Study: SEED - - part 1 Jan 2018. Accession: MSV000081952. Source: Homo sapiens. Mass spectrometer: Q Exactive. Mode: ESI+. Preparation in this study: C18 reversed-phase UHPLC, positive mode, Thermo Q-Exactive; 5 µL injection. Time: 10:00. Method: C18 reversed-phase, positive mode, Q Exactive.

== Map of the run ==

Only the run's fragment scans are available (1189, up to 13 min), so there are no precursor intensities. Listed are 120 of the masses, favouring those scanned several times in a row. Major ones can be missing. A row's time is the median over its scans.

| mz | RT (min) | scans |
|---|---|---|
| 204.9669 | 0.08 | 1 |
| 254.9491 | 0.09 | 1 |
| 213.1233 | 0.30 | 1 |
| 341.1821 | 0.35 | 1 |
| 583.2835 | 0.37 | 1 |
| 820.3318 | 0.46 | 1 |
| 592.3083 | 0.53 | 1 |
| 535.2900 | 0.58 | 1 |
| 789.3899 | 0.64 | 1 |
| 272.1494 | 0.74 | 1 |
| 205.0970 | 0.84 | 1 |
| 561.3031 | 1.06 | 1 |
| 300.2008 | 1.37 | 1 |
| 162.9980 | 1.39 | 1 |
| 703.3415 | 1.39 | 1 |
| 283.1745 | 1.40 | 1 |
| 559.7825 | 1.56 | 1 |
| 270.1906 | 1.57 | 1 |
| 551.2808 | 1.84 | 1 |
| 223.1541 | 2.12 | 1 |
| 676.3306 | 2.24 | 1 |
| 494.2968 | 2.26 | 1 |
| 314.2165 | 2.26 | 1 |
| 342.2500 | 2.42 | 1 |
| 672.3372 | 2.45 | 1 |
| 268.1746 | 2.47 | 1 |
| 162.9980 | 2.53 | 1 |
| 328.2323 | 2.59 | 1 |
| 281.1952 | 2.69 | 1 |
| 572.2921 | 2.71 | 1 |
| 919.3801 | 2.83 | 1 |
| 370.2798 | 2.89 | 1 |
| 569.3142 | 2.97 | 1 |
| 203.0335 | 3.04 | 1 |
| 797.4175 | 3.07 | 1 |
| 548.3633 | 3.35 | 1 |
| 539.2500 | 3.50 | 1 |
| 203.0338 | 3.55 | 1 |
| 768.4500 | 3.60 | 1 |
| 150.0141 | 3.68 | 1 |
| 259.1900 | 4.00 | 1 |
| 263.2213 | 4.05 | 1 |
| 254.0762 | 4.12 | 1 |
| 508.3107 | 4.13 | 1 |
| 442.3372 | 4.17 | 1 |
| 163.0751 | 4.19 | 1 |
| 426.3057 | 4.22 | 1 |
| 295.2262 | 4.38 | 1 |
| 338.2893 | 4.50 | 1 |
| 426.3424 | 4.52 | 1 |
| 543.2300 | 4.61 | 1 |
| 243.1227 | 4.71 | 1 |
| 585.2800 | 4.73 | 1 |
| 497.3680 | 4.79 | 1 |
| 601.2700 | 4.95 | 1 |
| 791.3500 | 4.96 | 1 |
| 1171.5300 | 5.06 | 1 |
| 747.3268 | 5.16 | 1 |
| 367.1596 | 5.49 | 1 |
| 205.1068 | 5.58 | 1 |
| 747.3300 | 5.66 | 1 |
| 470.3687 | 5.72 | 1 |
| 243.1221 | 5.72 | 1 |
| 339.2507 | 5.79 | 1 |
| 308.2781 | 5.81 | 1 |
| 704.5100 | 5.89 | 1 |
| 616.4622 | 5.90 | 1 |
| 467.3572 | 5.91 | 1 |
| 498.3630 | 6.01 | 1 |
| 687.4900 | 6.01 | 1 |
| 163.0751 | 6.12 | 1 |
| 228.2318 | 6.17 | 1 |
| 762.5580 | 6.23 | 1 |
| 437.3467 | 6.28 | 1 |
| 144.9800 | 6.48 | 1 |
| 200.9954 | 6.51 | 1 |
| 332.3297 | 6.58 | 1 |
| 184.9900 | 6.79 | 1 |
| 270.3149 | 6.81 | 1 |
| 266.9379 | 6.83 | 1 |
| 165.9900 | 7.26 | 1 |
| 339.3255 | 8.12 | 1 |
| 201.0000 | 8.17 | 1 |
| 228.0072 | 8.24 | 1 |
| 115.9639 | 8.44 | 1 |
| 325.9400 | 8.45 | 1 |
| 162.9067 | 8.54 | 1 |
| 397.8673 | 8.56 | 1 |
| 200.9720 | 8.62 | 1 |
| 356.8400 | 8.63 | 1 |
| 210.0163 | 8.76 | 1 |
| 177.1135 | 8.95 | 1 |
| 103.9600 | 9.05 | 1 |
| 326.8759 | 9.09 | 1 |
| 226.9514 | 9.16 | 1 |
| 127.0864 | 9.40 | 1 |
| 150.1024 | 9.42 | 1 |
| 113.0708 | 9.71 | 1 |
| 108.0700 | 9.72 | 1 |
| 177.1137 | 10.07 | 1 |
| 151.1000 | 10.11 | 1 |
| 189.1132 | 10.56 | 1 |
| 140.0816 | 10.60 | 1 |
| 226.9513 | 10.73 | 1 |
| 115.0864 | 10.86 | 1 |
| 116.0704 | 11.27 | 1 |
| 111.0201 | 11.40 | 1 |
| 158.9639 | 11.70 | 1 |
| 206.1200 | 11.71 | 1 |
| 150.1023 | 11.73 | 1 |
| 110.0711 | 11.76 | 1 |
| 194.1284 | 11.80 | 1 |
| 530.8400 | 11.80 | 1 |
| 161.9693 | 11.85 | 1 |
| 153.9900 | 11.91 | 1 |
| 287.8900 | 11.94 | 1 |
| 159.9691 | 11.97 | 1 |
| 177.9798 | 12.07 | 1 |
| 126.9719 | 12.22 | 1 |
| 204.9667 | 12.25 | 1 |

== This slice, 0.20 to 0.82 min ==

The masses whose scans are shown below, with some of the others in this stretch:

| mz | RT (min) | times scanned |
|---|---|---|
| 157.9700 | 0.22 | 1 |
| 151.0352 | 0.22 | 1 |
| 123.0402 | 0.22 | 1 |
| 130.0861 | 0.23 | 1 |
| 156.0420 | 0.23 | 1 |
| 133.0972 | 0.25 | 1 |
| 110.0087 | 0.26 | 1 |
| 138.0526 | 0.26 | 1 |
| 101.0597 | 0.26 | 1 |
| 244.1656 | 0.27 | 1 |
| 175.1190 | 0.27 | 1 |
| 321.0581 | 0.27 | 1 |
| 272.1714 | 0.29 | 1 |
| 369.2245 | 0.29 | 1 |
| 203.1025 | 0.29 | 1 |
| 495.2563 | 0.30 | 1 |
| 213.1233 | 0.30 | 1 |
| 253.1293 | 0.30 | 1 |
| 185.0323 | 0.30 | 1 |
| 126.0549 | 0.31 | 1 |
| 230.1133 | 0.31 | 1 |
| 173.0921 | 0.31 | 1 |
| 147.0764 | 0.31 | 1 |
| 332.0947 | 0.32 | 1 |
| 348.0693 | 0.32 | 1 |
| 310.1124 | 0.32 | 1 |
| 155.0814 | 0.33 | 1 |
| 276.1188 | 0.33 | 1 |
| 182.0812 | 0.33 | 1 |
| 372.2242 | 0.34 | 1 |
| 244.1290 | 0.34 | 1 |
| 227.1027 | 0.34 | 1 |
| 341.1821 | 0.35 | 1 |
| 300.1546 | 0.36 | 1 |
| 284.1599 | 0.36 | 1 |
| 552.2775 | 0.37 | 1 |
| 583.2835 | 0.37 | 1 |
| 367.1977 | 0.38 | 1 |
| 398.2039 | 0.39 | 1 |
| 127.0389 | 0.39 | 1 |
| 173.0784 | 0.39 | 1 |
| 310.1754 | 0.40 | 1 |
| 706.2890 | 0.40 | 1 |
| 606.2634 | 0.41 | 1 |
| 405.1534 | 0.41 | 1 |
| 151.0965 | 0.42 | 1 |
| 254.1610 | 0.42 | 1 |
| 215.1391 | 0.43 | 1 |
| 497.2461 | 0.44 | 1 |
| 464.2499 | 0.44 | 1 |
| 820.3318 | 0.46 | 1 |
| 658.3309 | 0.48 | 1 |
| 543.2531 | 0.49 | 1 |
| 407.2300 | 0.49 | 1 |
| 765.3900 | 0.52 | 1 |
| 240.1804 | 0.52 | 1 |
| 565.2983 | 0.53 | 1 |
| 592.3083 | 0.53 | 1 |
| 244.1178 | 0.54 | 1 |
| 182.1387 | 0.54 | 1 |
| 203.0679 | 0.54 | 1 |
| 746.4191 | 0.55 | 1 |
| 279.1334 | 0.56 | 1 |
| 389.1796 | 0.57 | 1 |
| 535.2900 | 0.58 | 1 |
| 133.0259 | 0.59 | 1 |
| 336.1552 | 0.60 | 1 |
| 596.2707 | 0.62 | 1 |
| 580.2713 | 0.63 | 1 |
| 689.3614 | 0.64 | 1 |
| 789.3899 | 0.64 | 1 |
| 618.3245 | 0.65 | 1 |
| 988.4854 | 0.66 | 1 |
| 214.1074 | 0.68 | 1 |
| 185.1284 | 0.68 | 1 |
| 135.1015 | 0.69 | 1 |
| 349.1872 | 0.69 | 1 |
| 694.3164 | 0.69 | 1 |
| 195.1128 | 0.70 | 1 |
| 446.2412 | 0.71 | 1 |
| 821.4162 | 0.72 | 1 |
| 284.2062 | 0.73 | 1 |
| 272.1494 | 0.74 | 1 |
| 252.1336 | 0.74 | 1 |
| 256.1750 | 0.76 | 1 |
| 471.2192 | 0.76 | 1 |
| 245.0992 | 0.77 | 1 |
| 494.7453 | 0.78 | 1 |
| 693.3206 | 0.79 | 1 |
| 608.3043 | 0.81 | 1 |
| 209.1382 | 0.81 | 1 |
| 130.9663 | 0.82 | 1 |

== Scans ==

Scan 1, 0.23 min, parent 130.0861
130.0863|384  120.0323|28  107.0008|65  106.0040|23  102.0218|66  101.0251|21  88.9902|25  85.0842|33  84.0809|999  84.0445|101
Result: C6H12NO2+; most likely C6H11NO2 as [M+H]+. No structure assigned. Likely class: Carboxylic acids and derivatives.
Annotated peaks: m/z 130.0863 precursor; m/z 84.0809 C5H10N+ loss of CH2O2; m/z 84.0445 C4H6NO+ loss of C2H6O
Candidates for C6H11NO2 [M+H]+, with the chance of each: Pipecolic acid, O=C(O)C1CCCCN1: 12%; cycloleucine, NC1(C(=O)O)CCCC1: 5%; 2-iminohexanoic acid, CCCCC(=N)C(=O)O: 3%; not listed: 80%

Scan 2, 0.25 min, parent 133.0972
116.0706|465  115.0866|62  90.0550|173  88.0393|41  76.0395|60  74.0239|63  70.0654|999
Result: [M+H]+ of C5H12N2O2, probably Ornithine, NCCCC(N)C(=O)O.
Annotated peaks: m/z 116.0706 C5H10NO2+ loss of NH3; m/z 115.0866 C5H11N2O+ loss of H2O; m/z 90.0550 C3H8NO2+ loss of C2H5N; m/z 88.0393 C3H6NO2+ loss of C2H7N; m/z 76.0395 C2H6NO2+ loss of C3H7N; m/z 74.0239 C2H4NO2+ loss of C3H9N; m/z 70.0654 C4H8N+ loss of CH5NO2
Candidates for C5H12N2O2 [M+H]+, with the chance of each: Ornithine, NCCCC(N)C(=O)O: 81%; not listed: 19%

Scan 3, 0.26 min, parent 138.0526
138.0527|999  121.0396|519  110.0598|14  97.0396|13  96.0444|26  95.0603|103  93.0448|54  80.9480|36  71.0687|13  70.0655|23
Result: Composition C5H9NNaO2+; not identified further. Another ion of the same compound would help confirm this.

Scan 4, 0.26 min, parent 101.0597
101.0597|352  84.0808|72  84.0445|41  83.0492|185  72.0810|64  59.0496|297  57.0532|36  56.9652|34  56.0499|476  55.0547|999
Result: C5H9O2+; most likely C5H8O2 as [M+H]+. No structure assigned.
Annotated peaks: m/z 101.0597 precursor; m/z 83.0492 C5H7O+ loss of H2O; m/z 59.0496 C3H7O+ loss of C2H2O; m/z 55.0547 C4H7+ loss of CH2O2
Candidates for C5H8O2 [M+H]+, with the chance of each: 5-valerolactone, O=C1CCCCO1: 49%; 4-pentenoic acid, C=CCCC(=O)O: 5%; Gamma-Valerolactone, CC1CCC(=O)O1: 5%; Glutaraldehyde, O=CCCCC=O: 3%; not listed: 38%

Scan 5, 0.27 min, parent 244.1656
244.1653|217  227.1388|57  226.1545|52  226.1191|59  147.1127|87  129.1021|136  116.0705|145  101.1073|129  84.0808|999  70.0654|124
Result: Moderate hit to Lysylproline, NCCCCC(N)C(=O)N1CCCC1C(=O)O; C11H21N3O3 as [M+H]+. The formula is firmer than the structure.
Annotated peaks: m/z 244.1653 precursor; m/z 227.1388 C11H19N2O3+ loss of NH3; m/z 226.1545 C11H20N3O2+ loss of H2O; m/z 147.1127 C6H15N2O2+ loss of C5H7NO; m/z 129.1021 C6H13N2O+; m/z 116.0705 C5H10NO2+; m/z 101.1073 C5H13N2+; m/z 84.0808 C5H10N+; m/z 70.0654 C4H8N+

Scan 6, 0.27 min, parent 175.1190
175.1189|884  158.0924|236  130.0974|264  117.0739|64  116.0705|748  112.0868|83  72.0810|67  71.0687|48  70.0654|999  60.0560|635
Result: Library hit: Arginine; C6H14N4O2; [M+H]+; NC(N)=NCCCC(N)C(=O)O.
Annotated peaks: m/z 175.1189 precursor; m/z 158.0924 C6H12N3O2+ loss of NH3; m/z 130.0974 C5H12N3O+ loss of CH3NO; m/z 116.0705 C5H10NO2+ (*CCCC(N)C(=O)O); m/z 112.0868 C5H10N3+ loss of CH5NO2; m/z 72.0810 C4H10N+; m/z 70.0654 C4H8N+

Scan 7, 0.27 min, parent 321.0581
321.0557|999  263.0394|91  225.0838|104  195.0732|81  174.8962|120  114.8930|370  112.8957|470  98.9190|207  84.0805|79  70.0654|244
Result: Small ions: 84.0805 C5H10N+, 70.0654 C4H8N+. Often a marker: 84.0805 (lysine or pipecolate immonium), 70.0654 (proline immonium); isomers are possible.

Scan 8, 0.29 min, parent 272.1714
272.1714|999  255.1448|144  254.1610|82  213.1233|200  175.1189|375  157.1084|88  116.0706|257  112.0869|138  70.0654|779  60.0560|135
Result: C11H22N5O3+; most likely C11H21N5O3 as [M+H]+. No structure assigned.
Annotated peaks: m/z 272.1714 precursor; m/z 255.1448 C11H19N4O3+ loss of NH3; m/z 254.1610 C11H20N5O2+ loss of H2O; m/z 213.1233 C10H17N2O3+ loss of CH5N3; m/z 175.1189 C6H15N4O2+ loss of C5H7NO; m/z 157.1084 C6H13N4O+; m/z 116.0706 C5H10NO2+; m/z 112.0869 C5H10N3+; m/z 70.0654 C4H8N+
Candidates for C11H21N5O3 [M+H]+, with the chance of each: NC(N)=NCCCC(N)C(=O)N1CCCC1C(=O)O: 40%; Prolylarginine, N=C(N)NCCCC(NC(=O)C1CCCN1)C(=O)O: 7%; not listed: 53%

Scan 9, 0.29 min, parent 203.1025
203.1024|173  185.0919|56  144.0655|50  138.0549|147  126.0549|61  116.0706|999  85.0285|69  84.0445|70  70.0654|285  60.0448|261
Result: Tentatively Ser-Pro, NC(CO)C(=O)N1CCCC1C(=O)O or a related isomer (C8H14N2O4, [M+H]+). Likely class: Carboxylic acids and derivatives.
Annotated peaks: m/z 203.1024 precursor; m/z 185.0919 C8H13N2O3+ loss of H2O; m/z 144.0655 C6H10NO3+ loss of C2H5NO; m/z 138.0549 C7H8NO2+; m/z 126.0549 C6H8NO2+ loss of C2H7NO2; m/z 116.0706 C5H10NO2+ loss of C3H5NO2; m/z 85.0285 C4H5O2+; m/z 84.0445 C4H6NO+; m/z 70.0654 C4H8N+; m/z 60.0448 C2H6NO+

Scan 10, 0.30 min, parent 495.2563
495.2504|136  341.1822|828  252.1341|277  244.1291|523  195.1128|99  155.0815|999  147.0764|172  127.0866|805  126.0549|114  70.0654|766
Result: C22H35N6O7+; most likely C22H34N6O7 as [M+H]+. No structure assigned. Likely class: Polypeptides.
Annotated peaks: m/z 495.2504 precursor; m/z 341.1822 C15H25N4O5+; m/z 252.1341 C12H18N3O3+; m/z 244.1291 C10H18N3O4+; m/z 195.1128 C10H15N2O2+; m/z 155.0815 C7H11N2O2+; m/z 147.0764 C5H11N2O3+; m/z 127.0866 C6H11N2O+; m/z 126.0549 C6H8NO2+; m/z 70.0654 C4H8N+
Candidates for C22H34N6O7 [M+H]+, with the chance of each: NCC(=O)N1CCCC1C(=O)N1CCCC1C(=O)N1CCCC1C(=O)NC(CCC(N)=O)C(=O)O (in silico): 23%; not listed: 77%

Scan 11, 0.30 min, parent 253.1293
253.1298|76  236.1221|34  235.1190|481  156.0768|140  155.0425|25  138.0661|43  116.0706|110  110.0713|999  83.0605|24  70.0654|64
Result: Tentatively Histidylproline, NC(Cc1c[nH]cn1)C(=O)N1CCCC1C(=O)O or a related isomer (C11H16N4O3, [M+H]+). Likely class: Carboxylic acids and derivatives.
Annotated peaks: m/z 253.1298 precursor; m/z 235.1190 C11H15N4O2+ loss of H2O; m/z 156.0768 C6H10N3O2+ loss of C5H7NO; m/z 138.0661 C6H8N3O+; m/z 116.0706 C5H10NO2+; m/z 110.0713 C5H8N3+; m/z 70.0654 C4H8N+

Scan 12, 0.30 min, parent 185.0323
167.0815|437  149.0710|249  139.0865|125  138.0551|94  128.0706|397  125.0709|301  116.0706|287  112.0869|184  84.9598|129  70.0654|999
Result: Composition C5H10KN2O3+; not identified further. Another ion of the same compound would help confirm this.

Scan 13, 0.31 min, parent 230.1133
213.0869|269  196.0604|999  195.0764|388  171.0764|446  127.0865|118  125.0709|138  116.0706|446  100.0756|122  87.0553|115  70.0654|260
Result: Composition C9H16N3O4+; not identified further.
Annotated peaks: m/z 213.0869 C9H13N2O4+ loss of NH3; m/z 195.0764 C9H11N2O3+ loss of H2O + NH3; m/z 171.0764 C7H11N2O3+ loss of C2H5NO; m/z 127.0865 C6H11N2O+; m/z 125.0709 C6H9N2O+; m/z 116.0706 C5H10NO2+; m/z 100.0756 C5H10NO+; m/z 87.0553 C3H7N2O+; m/z 70.0654 C4H8N+

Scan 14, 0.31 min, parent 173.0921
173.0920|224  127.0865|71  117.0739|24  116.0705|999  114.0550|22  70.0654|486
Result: Glycyl-L-proline, NCC(=O)N1CCCC1C(=O)O or a close isomer (C7H12N2O3, [M+H]+). Likely class: Carboxylic acids and derivatives.
Annotated peaks: m/z 173.0920 precursor; m/z 127.0865 C6H11N2O+ loss of CH2O2; m/z 116.0705 C5H10NO2+ loss of C2H3NO; m/z 70.0654 C4H8N+

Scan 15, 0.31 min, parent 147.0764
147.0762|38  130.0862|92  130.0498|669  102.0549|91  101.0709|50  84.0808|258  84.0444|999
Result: Putatively Glutamine (C5H10N2O3, [M+H]+): N=C(O)CCC(N)C(=O)O.
Annotated peaks: m/z 147.0762 precursor; m/z 130.0498 C5H8NO3+ loss of NH3; m/z 102.0549 C4H8NO2+ loss of CH3NO; m/z 101.0709 C4H9N2O+ loss of CH2O2; m/z 84.0444 C4H6NO+ loss of CH5NO2

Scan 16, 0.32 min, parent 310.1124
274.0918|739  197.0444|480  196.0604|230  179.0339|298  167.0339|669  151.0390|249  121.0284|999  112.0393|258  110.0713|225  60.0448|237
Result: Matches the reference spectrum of N-acetylneuraminate. Formula C11H19NO9, ion [M+H]+, structure CC(O)=NC1C(O)CC(O)(C(=O)O)OC1C(O)C(O)CO. Ambiguous: Aceneuramic acid (CC(=O)NC(C(O)CC(=O)C(=O)O)C(O)C(O)C(O)CO) fits too.
Annotated peaks: m/z 274.0918 C11H16NO7+ loss of 2 H2O; m/z 197.0444 C9H9O5+; m/z 196.0604 C9H10NO4+; m/z 179.0339 C9H7O4+; m/z 167.0339 C8H7O4+; m/z 151.0390 C8H7O3+; m/z 121.0284 C7H5O2+; m/z 112.0393 C5H6NO2+; m/z 60.0448 C2H6NO+

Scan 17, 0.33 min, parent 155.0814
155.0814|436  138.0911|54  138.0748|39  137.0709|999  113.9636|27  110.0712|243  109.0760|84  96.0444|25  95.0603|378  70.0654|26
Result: C7H11N2O2+; most likely C7H10N2O2 as [M+H]+. No structure assigned.
Annotated peaks: m/z 155.0814 precursor; m/z 137.0709 C7H9N2O+ loss of H2O; m/z 109.0760 C6H9N2+ loss of CH2O2; m/z 95.0603 C5H7N2+ loss of C2H4O2
Candidates for C7H10N2O2 [M+H]+, with the chance of each: 3-(1-methylimidazol-4-yl)propanoic acid, Cn1cnc(CCC(=O)O)c1: 13%; not listed: 87%

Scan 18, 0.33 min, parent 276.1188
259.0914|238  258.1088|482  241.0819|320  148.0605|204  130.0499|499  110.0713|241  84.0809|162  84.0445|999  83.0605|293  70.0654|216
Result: C10H18N3O6+; most likely C10H17N3O6 as [M+H]+. No structure assigned. Likely class: Carboxylic acids and derivatives.
Annotated peaks: m/z 259.0914 C10H15N2O6+ loss of NH3; m/z 258.1088 C10H16N3O5+ loss of H2O; m/z 241.0819 C10H13N2O5+ loss of H2O + NH3; m/z 148.0605 C5H10NO4+; m/z 130.0499 C5H8NO3+; m/z 110.0713 C5H8N3+; m/z 84.0809 C5H10N+; m/z 84.0445 C4H6NO+; m/z 83.0605 C4H7N2+; m/z 70.0654 C4H8N+
Candidates for C10H17N3O6 [M+H]+, with the chance of each: Gln-Glu, NC(=O)CCC(N)C(=O)NC(CCC(=O)O)C(=O)O: 7%; Glu-Gln, NC(=O)CCC(NC(=O)C(N)CCC(=O)O)C(=O)O: 7%; gamma-Glutamylglutamine, NC(=O)CCC(NC(=O)CCC(N)C(=O)O)C(=O)O: 6%; not listed: 80%

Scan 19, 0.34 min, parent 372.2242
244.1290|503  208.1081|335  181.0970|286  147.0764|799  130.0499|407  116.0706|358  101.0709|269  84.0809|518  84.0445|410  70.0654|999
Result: C16H30N5O5+; most likely C16H29N5O5 as [M+H]+. No structure assigned.
Annotated peaks: m/z 244.1290 C10H18N3O4+; m/z 208.1081 C10H14N3O2+; m/z 181.0970 C9H13N2O2+; m/z 147.0764 C5H11N2O3+; m/z 130.0499 C5H8NO3+; m/z 116.0706 C5H10NO2+; m/z 101.0709 C4H9N2O+; m/z 84.0809 C5H10N+; m/z 84.0445 C4H6NO+; m/z 70.0654 C4H8N+
Candidates for C16H29N5O5 [M+H]+, with the chance of each: Lys-Pro-Gln, NCCCCC(N)C(=O)N1CCCC1C(=O)NC(CCC(N)=O)C(=O)O: 21%; Lys-Gln-Pro, NCCCCC(N)C(=O)NC(CCC(N)=O)C(=O)N1CCCC1C(=O)O: 4%; not listed: 75%

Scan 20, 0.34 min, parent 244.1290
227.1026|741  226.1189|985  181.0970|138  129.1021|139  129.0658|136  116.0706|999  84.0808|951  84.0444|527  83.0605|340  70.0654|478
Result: Composition C10H18N3O4+; not identified further.
Annotated peaks: m/z 227.1026 C10H15N2O4+ loss of NH3; m/z 226.1189 C10H16N3O3+ loss of H2O; m/z 181.0970 C9H13N2O2+ loss of CH5NO2; m/z 129.1021 C6H13N2O+; m/z 129.0658 C5H9N2O2+; m/z 116.0706 C5H10NO2+; m/z 84.0808 C5H10N+; m/z 84.0444 C4H6NO+; m/z 83.0605 C4H7N2+; m/z 70.0654 C4H8N+

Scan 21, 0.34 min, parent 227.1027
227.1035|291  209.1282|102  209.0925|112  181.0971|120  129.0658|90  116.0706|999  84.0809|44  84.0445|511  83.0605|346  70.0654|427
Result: Putatively PyroGlu-Pro (C10H14N2O4, [M+H]+): O=C1CCC(C(=O)N2CCCC2C(=O)O)N1 Could also be carbidopa (CC(Cc1ccc(O)c(O)c1)(NN)C(=O)O).
Annotated peaks: m/z 227.1035 precursor; m/z 209.0925 C10H13N2O3+ loss of H2O; m/z 181.0971 C9H13N2O2+ loss of CH2O2; m/z 116.0706 C5H10NO2+; m/z 84.0809 C5H10N+; m/z 84.0445 C4H6NO+; m/z 70.0654 C4H8N+

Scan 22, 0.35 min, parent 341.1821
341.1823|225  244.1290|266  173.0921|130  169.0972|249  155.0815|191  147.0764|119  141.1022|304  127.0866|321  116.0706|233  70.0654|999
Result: Tentatively CC(N)C(=O)N1CCCC1C(=O)NCC(=O)N1CCCC1C(=O)O or a related isomer (C15H24N4O5, [M+H]+).
Annotated peaks: m/z 341.1823 precursor; m/z 244.1290 C10H18N3O4+ loss of C5H7NO; m/z 173.0921 C7H13N2O3+; m/z 169.0972 C8H13N2O2+; m/z 155.0815 C7H11N2O2+; m/z 147.0764 C5H11N2O3+; m/z 141.1022 C7H13N2O+; m/z 127.0866 C6H11N2O+; m/z 116.0706 C5H10NO2+; m/z 70.0654 C4H8N+
Candidates for C15H24N4O5 [M+H]+, with the chance of each: CC(N)C(=O)N1CCCC1C(=O)NCC(=O)N1CCCC1C(=O)O: 22%; CC(NC(=O)C1CCCN1)C(=O)NCC(=O)N1CCCC1C(=O)O (in silico): 3%; not listed: 75%

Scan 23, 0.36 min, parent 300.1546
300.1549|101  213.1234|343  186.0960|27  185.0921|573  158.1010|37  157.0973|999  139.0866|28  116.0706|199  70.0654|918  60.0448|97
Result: [M+H]+ of C13H21N3O5; probably Ser-Pro-Pro, NC(CO)C(=O)N1CCCC1C(=O)N1CCCC1C(=O)O or a near isomer.
Annotated peaks: m/z 300.1549 precursor; m/z 213.1234 C10H17N2O3+ loss of C3H5NO2; m/z 185.0921 C8H13N2O3+; m/z 157.0973 C7H13N2O2+; m/z 116.0706 C5H10NO2+; m/z 70.0654 C4H8N+; m/z 60.0448 C2H6NO+

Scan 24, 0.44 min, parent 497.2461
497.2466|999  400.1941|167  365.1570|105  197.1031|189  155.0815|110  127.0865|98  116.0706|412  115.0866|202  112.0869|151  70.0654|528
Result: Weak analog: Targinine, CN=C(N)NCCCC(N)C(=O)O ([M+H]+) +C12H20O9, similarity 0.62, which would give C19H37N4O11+. Small ions: 155.0815 C7H11N2O2+, 127.0865 C6H11N2O+, 116.0706 C5H10NO2+, 115.0866 C5H11N2O+, 112.0869 C5H10N3+, 70.0654 C4H8N+. Often a marker: 70.0654 (proline immonium); isomers are possible.

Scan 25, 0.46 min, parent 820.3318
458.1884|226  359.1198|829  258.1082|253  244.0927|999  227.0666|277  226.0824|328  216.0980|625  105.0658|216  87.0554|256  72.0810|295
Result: Tentative composition C31H50N9O17+.
Annotated peaks: m/z 258.1082 C10H16N3O5+; m/z 244.0927 C9H14N3O5+; m/z 226.0824 C9H12N3O4+; m/z 216.0980 C8H14N3O4+; m/z 105.0658 C3H9N2O2+; m/z 87.0554 C3H7N2O+; m/z 72.0810 C4H10N+

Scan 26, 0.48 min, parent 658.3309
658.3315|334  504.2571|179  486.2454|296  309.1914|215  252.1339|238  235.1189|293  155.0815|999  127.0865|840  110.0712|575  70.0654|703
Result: Small ions: 155.0815 C7H11N2O2+, 127.0865 C6H11N2O+, 110.0712 C5H8N3+, 70.0654 C4H8N+. Often a marker: 110.0712 (histidine immonium), 70.0654 (proline immonium); isomers are possible.

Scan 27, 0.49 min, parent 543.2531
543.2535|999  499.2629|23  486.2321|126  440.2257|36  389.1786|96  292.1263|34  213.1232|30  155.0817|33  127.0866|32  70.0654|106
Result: C24H36N6NaO7+; most likely C24H36N6O7 as [M+Na]+. No structure assigned. Likely class: Polypeptides. Another ion of the same compound would help confirm this.
Annotated peaks: m/z 543.2535 precursor; m/z 499.2629 C23H36N6NaO5+ loss of CO2; m/z 486.2321 C22H33N5NaO6+ loss of C2H3NO; m/z 440.2257 C21H31N5NaO4+; m/z 292.1263 C12H19N3NaO4+; m/z 213.1232 C10H17N2O3+; m/z 155.0817 C7H11N2O2+; m/z 127.0866 C6H11N2O+; m/z 70.0654 C4H8N+

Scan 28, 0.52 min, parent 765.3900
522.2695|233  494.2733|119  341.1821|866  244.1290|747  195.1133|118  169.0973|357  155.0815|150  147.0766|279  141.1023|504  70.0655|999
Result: C33H53N10O11+; most likely C33H52N10O11 as [M+H]+. No structure assigned.
Annotated peaks: m/z 244.1290 C10H18N3O4+; m/z 195.1133 C10H15N2O2+; m/z 169.0973 C8H13N2O2+; m/z 155.0815 C7H11N2O2+; m/z 147.0766 C5H11N2O3+; m/z 141.1023 C7H13N2O+; m/z 70.0655 C4H8N+
Candidates for C33H52N10O11 [M+H]+, with the chance of each: CC(N)C(=O)N1CCCC1C(=O)N1CCCC1C(=O)NC(C)C(=O)NCC(=O)NC(CCC(N)=O)C(=O)N1CCCC1C(=O)NC(CCC(N)=O)C(=O)O (in silico): 11%; not listed: 89%

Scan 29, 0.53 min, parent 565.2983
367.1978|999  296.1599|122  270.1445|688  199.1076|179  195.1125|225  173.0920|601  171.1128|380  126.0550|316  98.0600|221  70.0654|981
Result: Small ions: 173.0920 C7H13N2O3+, 171.1128 C8H15N2O2+, 126.0550 C6H8NO2+, 98.0600 C5H8NO+, 70.0654 C4H8N+. Often a marker: 70.0654 (proline immonium); isomers are possible.

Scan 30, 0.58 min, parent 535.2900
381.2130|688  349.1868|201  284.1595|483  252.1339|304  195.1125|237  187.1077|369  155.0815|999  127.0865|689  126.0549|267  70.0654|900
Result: Small ions: 155.0815 C7H11N2O2+, 127.0865 C6H11N2O+, 126.0549 C6H8NO2+, 70.0654 C4H8N+. Often a marker: 70.0654 (proline immonium); isomers are possible.

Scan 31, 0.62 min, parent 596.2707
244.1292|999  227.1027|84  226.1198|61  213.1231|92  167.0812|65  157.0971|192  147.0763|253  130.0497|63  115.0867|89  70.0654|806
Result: Ranked ion formulas (unconfirmed): C30H38N5O8+, score 0.10. Small ions: 167.0812 C8H11N2O2+, 157.0971 C7H13N2O2+, 147.0763 C5H11N2O3+, 130.0497 C5H8NO3+, 115.0867 C5H11N2O+, 70.0654 C4H8N+. Often a marker: 70.0654 (proline immonium); isomers are possible.

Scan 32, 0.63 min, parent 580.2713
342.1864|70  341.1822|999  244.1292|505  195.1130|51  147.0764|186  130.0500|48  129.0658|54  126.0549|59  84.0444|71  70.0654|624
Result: Small ions: 147.0764 C5H11N2O3+, 129.0658 C5H9N2O2+, 126.0549 C6H8NO2+, 84.0444 C4H6NO+, 70.0654 C4H8N+. Often a marker: 70.0654 (proline immonium); isomers are possible.

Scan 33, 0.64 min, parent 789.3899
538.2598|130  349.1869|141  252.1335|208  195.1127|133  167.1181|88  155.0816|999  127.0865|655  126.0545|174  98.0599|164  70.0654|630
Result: Small ions: 167.1181 C9H15N2O+, 155.0816 C7H11N2O2+, 127.0865 C6H11N2O+, 126.0545 C6H8NO2+, 98.0599 C5H8NO+, 70.0654 C4H8N+. Often a marker: 70.0654 (proline immonium); isomers are possible.

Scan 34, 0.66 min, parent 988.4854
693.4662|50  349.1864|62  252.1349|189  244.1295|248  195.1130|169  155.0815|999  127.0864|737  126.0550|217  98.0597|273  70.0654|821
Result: Small ions: 155.0815 C7H11N2O2+, 127.0864 C6H11N2O+, 126.0550 C6H8NO2+, 98.0597 C5H8NO+, 70.0654 C4H8N+. Often a marker: 70.0654 (proline immonium); isomers are possible.

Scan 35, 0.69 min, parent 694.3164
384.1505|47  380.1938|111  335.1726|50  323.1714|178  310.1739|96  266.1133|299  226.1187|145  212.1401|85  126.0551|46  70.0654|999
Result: Tentative composition C32H45N7NaO9+. Another ion of the same compound would help confirm this.
Annotated peaks: m/z 384.1505 C15H22N5O7+; m/z 335.1726 C19H24N2NaO2+; m/z 323.1714 C15H23N4O4+; m/z 226.1187 C10H16N3O3+; m/z 126.0551 C6H8NO2+; m/z 70.0654 C4H8N+

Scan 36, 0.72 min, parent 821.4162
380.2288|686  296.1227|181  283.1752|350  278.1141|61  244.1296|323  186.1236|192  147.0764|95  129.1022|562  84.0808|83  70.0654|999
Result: Small ions: 147.0764 C5H11N2O3+, 129.1022 C6H13N2O+, 84.0808 C5H10N+, 70.0654 C4H8N+. Often a marker: 70.0654 (proline immonium); isomers are possible.

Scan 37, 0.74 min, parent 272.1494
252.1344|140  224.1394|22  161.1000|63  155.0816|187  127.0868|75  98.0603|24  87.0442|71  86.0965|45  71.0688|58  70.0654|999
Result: Tentative composition C13H22NO5+. This spectrum alone may not be enough to confirm it.
Annotated peaks: m/z 87.0442 C4H7O2+; m/z 86.0965 C5H12N+; m/z 70.0654 C4H8N+

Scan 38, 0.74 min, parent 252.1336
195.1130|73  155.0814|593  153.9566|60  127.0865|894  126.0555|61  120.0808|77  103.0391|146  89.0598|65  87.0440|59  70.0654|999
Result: Tentative composition C12H18N3O3+.
Annotated peaks: m/z 195.1130 C10H15N2O2+ loss of C2H3NO; m/z 155.0814 C7H11N2O2+ loss of C5H7NO; m/z 127.0865 C6H11N2O+; m/z 126.0555 C6H8NO2+; m/z 120.0808 C8H10N+; m/z 103.0391 C4H7O3+; m/z 87.0440 C4H7O2+; m/z 70.0654 C4H8N+

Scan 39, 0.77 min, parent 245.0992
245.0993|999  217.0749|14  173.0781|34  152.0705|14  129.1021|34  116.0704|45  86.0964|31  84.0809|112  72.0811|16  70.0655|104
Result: Ranked ion formulas (unconfirmed): C7H13N6O4+, score 0.30. Small ions: 152.0705 C8H10NO2+, 129.1021 C6H13N2O+, 116.0704 C5H10NO2+, 86.0964 C5H12N+, 84.0809 C5H10N+, 70.0655 C4H8N+. Often a marker: 86.0964 (leucine or isoleucine immonium), 84.0809 (lysine or pipecolate immonium), 70.0655 (proline immonium); isomers are possible.

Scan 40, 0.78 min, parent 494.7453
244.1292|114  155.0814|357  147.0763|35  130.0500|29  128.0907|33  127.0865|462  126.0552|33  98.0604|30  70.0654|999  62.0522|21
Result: Small ions: 155.0814 C7H11N2O2+, 127.0865 C6H11N2O+, 70.0654 C4H8N+. Often a marker: 70.0654 (proline immonium); isomers are possible.

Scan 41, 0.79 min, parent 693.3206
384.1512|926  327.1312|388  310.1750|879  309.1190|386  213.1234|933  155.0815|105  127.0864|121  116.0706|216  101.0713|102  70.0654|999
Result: Small ions: 155.0815 C7H11N2O2+, 127.0864 C6H11N2O+, 116.0706 C5H10NO2+, 101.0713 C4H9N2O+, 70.0654 C4H8N+. Often a marker: 70.0654 (proline immonium); isomers are possible.

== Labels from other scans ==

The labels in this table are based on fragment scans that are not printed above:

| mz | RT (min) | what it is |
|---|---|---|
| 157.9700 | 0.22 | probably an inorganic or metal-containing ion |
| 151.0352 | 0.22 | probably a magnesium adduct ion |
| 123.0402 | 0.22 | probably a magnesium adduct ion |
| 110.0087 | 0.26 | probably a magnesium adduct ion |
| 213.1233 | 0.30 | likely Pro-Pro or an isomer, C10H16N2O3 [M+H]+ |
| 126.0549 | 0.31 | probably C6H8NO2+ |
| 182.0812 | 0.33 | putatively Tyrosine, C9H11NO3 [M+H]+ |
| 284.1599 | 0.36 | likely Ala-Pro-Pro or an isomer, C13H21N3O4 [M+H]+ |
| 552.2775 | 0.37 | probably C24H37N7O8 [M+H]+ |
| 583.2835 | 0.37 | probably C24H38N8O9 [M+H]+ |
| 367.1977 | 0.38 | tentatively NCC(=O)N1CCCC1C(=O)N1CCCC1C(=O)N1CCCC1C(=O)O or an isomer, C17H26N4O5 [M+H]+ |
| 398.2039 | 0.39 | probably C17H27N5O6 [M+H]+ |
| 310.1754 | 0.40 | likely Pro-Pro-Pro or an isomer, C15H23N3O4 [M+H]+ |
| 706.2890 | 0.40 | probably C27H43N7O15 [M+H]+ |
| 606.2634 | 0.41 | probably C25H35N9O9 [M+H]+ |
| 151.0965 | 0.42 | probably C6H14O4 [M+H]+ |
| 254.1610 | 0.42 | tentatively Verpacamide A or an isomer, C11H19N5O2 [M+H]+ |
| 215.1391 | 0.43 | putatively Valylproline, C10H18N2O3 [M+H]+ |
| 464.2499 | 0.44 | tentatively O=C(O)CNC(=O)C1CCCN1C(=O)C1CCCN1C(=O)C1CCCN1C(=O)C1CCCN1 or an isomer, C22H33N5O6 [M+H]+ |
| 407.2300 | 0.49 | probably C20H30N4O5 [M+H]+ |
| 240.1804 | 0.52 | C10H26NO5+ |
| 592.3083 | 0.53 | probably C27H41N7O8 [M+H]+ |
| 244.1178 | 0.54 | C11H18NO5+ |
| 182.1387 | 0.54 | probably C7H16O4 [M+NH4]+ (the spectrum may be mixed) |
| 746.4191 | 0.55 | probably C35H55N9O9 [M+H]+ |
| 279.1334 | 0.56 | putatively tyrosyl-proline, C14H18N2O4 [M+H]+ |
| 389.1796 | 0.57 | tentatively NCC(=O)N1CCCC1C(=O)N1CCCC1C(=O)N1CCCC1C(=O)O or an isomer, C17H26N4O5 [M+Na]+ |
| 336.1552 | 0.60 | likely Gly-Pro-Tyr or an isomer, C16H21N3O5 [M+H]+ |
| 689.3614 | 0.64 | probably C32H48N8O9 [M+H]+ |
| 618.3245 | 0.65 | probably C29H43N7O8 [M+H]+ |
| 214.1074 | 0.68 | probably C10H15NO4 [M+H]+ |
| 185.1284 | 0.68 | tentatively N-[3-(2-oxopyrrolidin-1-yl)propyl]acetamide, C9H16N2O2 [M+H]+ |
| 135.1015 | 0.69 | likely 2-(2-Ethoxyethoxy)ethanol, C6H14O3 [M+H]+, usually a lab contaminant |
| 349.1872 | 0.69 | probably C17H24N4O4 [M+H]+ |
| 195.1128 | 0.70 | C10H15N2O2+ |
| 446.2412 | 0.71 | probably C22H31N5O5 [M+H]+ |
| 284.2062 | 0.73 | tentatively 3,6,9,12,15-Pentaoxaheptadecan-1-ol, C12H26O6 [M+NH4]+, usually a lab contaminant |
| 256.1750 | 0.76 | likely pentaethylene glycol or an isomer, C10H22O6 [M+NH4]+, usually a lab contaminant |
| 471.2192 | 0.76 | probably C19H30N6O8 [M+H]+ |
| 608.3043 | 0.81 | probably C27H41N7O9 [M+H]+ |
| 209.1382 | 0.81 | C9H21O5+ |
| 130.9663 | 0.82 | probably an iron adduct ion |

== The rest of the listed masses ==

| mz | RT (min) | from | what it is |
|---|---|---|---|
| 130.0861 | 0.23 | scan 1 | probably C6H11NO2 [M+H]+ |
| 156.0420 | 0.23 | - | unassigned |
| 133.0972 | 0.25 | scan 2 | likely Ornithine, C5H12N2O2 [M+H]+ |
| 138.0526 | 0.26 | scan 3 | probably C5H9NNaO2+ |
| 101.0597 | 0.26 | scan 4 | probably C5H8O2 [M+H]+ |
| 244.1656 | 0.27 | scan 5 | tentatively Lysylproline or an isomer, C11H21N3O3 [M+H]+ |
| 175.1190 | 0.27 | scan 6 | putatively Arginine, C6H14N4O2 [M+H]+ |
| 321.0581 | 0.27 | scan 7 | unassigned |
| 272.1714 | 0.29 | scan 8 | probably C11H21N5O3 [M+H]+ |
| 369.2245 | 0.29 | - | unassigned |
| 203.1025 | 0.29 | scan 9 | tentatively Ser-Pro or an isomer, C8H14N2O4 [M+H]+ |
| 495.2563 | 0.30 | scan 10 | probably C22H34N6O7 [M+H]+ |
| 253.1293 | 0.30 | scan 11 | tentatively Histidylproline or an isomer, C11H16N4O3 [M+H]+ |
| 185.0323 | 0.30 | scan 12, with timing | probably [M+K]+ of the molecule that gives 147.0764 (putatively Glutamine) |
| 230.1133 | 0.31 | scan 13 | C9H16N3O4+ |
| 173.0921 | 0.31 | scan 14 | Glycyl-L-proline or an isomer, C7H12N2O3 [M+H]+ |
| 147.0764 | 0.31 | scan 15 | putatively Glutamine, C5H10N2O3 [M+H]+ |
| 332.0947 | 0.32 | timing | probably [M+Na]+ of the molecule that gives 310.1124 (putatively N-acetylneuraminate or an isomer) |
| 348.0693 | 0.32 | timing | probably [M+K]+ of the molecule that gives 310.1124 (putatively N-acetylneuraminate or an isomer) |
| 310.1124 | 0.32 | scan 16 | putatively N-acetylneuraminate or an isomer, C11H19NO9 [M+H]+ |
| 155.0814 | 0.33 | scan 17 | probably C7H10N2O2 [M+H]+ |
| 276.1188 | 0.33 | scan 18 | probably C10H17N3O6 [M+H]+ |
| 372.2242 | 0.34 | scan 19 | probably C16H29N5O5 [M+H]+ |
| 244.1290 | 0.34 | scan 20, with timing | probably [M+NH4]+ of the molecule that gives 227.1027 (putatively PyroGlu-Pro or an isomer) |
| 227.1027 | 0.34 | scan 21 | putatively PyroGlu-Pro or an isomer, C10H14N2O4 [M+H]+ |
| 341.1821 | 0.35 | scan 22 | tentatively CC(N)C(=O)N1CCCC1C(=O)NCC(=O)N1CCCC1C(=O)O or an isomer, C15H24N4O5 [M+H]+ |
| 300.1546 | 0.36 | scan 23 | likely Ser-Pro-Pro or an isomer, C13H21N3O5 [M+H]+ |
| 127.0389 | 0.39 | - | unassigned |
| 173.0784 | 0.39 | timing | probably [M+Na]+ of the molecule that gives 151.0965 (C6H14O4) |
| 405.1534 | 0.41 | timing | probably [M+K]+ of the molecule that gives 367.1977 (tentatively NCC(=O)N1CCCC1C(=O)N1CCCC1C(=O)N1CCCC1C(=O)O or an isomer) |
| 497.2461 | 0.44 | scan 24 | unassigned |
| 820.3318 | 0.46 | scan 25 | tentatively C31H50N9O17+ |
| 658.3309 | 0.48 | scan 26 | unassigned |
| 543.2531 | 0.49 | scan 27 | probably C24H36N6O7 [M+Na]+ |
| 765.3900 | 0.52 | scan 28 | probably C33H52N10O11 [M+H]+ |
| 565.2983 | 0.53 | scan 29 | unassigned |
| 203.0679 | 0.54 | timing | probably [M+K]+ of the molecule that gives 182.1387 (C7H16O4) |
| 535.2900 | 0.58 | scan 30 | unassigned |
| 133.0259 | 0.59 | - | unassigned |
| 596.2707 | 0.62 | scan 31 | unassigned |
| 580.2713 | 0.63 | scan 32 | unassigned |
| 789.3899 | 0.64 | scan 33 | unassigned |
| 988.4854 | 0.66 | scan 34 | unassigned |
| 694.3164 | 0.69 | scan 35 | tentatively C32H45N7NaO9+ |
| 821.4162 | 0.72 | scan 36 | unassigned |
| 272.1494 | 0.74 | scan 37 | tentatively C13H22NO5+ |
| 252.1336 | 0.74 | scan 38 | tentatively C12H18N3O3+ |
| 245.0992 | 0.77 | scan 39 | unassigned |
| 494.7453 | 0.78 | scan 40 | unassigned |
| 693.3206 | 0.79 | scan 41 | unassigned |

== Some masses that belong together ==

- At 0.31 min, 2 masses probably come from one molecule, putatively Glutamine (C5H10N2O3): 147.0764 [M+H]+ and 185.0323 [M+K]+.
- At 0.32 min, 3 masses probably come from one molecule, putatively N-acetylneuraminate or an isomer (C11H19NO9): 310.1124 [M+H]+, 332.0947 [M+Na]+ and 348.0693 [M+K]+.
- At 0.34 min, 2 masses probably come from one molecule, putatively PyroGlu-Pro or an isomer (C10H14N2O4): 227.1027 [M+H]+ and 244.1290 [M+NH4]+.
- At 0.38 min, 2 masses probably come from one molecule, tentatively NCC(=O)N1CCCC1C(=O)N1CCCC1C(=O)N1CCCC1C(=O)O or an isomer (C17H26N4O5): 367.1977 [M+H]+ and 405.1534 [M+K]+.
- At 0.42 min, 2 masses probably come from one molecule, C6H14O4: 151.0965 [M+H]+ and 173.0784 [M+Na]+.
- At 0.54 min, 2 masses probably come from one molecule, C7H16O4: 182.1387 [M+NH4]+ and 203.0679 [M+K]+.